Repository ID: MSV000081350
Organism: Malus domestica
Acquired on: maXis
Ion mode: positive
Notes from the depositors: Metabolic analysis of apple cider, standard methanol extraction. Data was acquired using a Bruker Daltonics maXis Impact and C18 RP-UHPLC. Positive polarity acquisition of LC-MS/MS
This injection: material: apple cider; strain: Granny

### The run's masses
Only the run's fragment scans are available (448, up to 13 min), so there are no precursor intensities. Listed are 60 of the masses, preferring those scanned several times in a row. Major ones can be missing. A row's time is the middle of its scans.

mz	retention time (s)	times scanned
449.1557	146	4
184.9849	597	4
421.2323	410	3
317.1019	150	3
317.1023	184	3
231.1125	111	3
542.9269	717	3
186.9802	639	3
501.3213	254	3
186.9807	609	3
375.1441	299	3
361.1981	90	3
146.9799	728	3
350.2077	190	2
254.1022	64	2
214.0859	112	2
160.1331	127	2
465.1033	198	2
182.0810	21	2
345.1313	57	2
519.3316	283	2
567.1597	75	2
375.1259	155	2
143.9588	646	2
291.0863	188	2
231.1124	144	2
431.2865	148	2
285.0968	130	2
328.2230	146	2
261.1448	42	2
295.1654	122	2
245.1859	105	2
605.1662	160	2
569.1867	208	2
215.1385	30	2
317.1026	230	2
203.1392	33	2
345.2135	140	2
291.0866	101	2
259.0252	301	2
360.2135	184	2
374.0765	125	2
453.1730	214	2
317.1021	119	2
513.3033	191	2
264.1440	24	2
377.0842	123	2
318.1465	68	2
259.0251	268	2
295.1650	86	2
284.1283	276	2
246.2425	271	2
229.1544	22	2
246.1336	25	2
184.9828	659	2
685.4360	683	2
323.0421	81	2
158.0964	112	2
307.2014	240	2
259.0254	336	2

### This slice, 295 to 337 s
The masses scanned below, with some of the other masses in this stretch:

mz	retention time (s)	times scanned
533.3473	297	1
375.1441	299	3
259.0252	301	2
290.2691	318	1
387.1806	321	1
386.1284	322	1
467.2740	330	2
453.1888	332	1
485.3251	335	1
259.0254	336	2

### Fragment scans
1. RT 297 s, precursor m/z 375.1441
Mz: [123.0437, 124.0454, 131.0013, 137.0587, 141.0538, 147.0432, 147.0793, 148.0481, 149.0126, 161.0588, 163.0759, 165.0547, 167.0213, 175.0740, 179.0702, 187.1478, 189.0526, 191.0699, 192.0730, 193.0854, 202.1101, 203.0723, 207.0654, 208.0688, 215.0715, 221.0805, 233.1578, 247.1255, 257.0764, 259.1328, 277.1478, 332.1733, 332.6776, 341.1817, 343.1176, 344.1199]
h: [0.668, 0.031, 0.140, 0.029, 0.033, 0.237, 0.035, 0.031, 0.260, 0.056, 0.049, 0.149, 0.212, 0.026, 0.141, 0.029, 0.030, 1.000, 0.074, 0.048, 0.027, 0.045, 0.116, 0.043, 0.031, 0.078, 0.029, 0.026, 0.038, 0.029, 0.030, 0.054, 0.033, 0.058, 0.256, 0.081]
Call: Ion C20H23O7+, likely [M+H]+ of C20H22O7; structure open.
Assigned peaks:
123.0437 = C7H7O2+
147.0432 = C9H7O2+
161.0588 = C10H9O2+
163.0759 = C10H11O2+
165.0547 = C9H9O3+
179.0702 = C10H11O3+
191.0699 = C11H11O3+
193.0854 = C11H13O3+
207.0654 = C11H11O4+
221.0805 = C12H13O4+
343.1176 = C19H19O6+

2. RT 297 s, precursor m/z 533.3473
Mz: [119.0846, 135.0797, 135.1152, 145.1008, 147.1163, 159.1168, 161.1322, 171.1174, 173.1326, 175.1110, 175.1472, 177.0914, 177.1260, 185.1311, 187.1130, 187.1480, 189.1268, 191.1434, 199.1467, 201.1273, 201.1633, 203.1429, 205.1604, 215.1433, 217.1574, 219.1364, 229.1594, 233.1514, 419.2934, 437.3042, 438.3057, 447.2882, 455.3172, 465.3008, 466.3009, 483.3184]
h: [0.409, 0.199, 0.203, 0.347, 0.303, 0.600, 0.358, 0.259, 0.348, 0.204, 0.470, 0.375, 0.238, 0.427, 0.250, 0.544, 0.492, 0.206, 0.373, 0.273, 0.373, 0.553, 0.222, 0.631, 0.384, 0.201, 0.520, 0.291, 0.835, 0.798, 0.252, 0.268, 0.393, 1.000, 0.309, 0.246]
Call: Ion C31H49O7+, likely [M+H]+ of C31H48O7; structure open.
Assigned peaks:
119.0846 = C9H11+
135.0797 = C9H11O+
145.1008 = C11H13+
147.1163 = C11H15+
159.1168 = C12H15+
161.1322 = C12H17+
171.1174 = C13H15+
173.1326 = C13H17+
175.1110 = C12H15O+
175.1472 = C13H19+
177.0914 = C11H13O2+
187.1480 = C14H19+
189.1268 = C13H17O+
191.1434 = C13H19O+
201.1273 = C14H17O+
201.1633 = C15H21+
203.1429 = C14H19O+
215.1433 = C15H19O+
419.2934 = C29H39O2+
437.3042 = C29H41O3+
447.2882 = C30H39O3+
465.3008 = C30H41O4+

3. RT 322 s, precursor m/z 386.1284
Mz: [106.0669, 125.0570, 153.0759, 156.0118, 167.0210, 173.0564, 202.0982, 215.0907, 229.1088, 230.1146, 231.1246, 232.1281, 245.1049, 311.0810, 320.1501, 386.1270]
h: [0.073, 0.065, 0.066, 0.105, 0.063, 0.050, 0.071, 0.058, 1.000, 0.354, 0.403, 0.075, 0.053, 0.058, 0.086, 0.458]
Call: Ion C18H20N5O3S+, likely [M+H]+ of C18H19N5O3S; structure open. Class: Benzene and substituted derivatives.
Assigned peaks:
153.0759 = C6H9N4O+
156.0118 = C6H6NO2S+
229.1088 = C12H13N4O+
231.1246 = C12H15N4O+
320.1501 = C18H18N5O+
386.1270 = C18H20N5O3S+ precursor
Ranked candidates for C18H19N5O3S [M+H]+:
Nc1ccc(S(=O)(=O)Nc2nc3ccccc3nc2N2CCOCC2)cc1 (11%)
something else (89%)

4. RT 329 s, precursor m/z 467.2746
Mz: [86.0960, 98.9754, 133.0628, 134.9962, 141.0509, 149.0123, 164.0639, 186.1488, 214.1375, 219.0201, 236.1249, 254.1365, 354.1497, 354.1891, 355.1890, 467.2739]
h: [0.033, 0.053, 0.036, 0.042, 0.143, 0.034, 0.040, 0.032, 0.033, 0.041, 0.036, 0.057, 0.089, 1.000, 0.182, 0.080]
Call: Ion C22H40N2NaO7+, likely [M+Na]+ of C22H40N2O7; structure open.
Assigned peaks:
141.0509 = C2H9N2O5+
254.1365 = C11H21NNaO4+
354.1891 = C16H29NNaO6+
467.2739 = C22H40N2NaO7+ precursor

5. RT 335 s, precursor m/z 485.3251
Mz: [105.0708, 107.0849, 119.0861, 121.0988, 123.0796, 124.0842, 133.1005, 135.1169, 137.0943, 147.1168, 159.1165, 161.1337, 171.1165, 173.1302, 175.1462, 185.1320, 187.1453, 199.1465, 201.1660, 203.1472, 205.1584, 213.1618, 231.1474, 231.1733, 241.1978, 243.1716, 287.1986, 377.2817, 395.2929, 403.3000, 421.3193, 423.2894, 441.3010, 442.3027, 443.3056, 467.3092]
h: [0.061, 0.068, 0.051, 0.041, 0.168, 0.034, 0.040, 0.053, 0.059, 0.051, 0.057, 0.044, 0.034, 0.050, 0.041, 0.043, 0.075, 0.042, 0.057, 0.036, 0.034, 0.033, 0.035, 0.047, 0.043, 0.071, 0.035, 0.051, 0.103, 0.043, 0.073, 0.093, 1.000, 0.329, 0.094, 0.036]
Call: The ion is C30H45O5+.
Assigned peaks:
107.0849 = C8H11+
119.0861 = C9H11+
123.0796 = C8H11O+
135.1169 = C10H15+
147.1168 = C11H15+
159.1165 = C12H15+
185.1320 = C14H17+
231.1733 = C16H23O+
395.2929 = C27H39O2+
403.3000 = C29H39O+
423.2894 = C28H39O3+
441.3010 = C28H41O4+
Ranked candidates for C30H44O5 [M+H]+:
CC1(C(=O)O)CCC2(C)CCC3(C)C(=CC(=O)C4C5(C)CCC(=O)OC(C)(C)C5CCC43C)C2C1 (9%)
CC1(C(=O)O)CCC2(C)CCC3(C)C(CC(=O)C4C5(C)C=C(O)C(=O)C(C)(C)C5CCC43C)C2C1 (5%)
something else (86%)

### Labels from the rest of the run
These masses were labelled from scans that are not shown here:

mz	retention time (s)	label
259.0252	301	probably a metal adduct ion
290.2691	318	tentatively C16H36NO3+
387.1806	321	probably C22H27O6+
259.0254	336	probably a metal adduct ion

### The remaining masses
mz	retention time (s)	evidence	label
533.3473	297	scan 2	probably C31H48O7 [M+H]+
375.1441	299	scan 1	probably C20H22O7 [M+H]+
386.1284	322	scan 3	probably C18H19N5O3S [M+H]+
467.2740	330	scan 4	probably C22H40N2O7 [M+Na]+
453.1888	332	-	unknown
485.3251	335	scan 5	C30H45O5+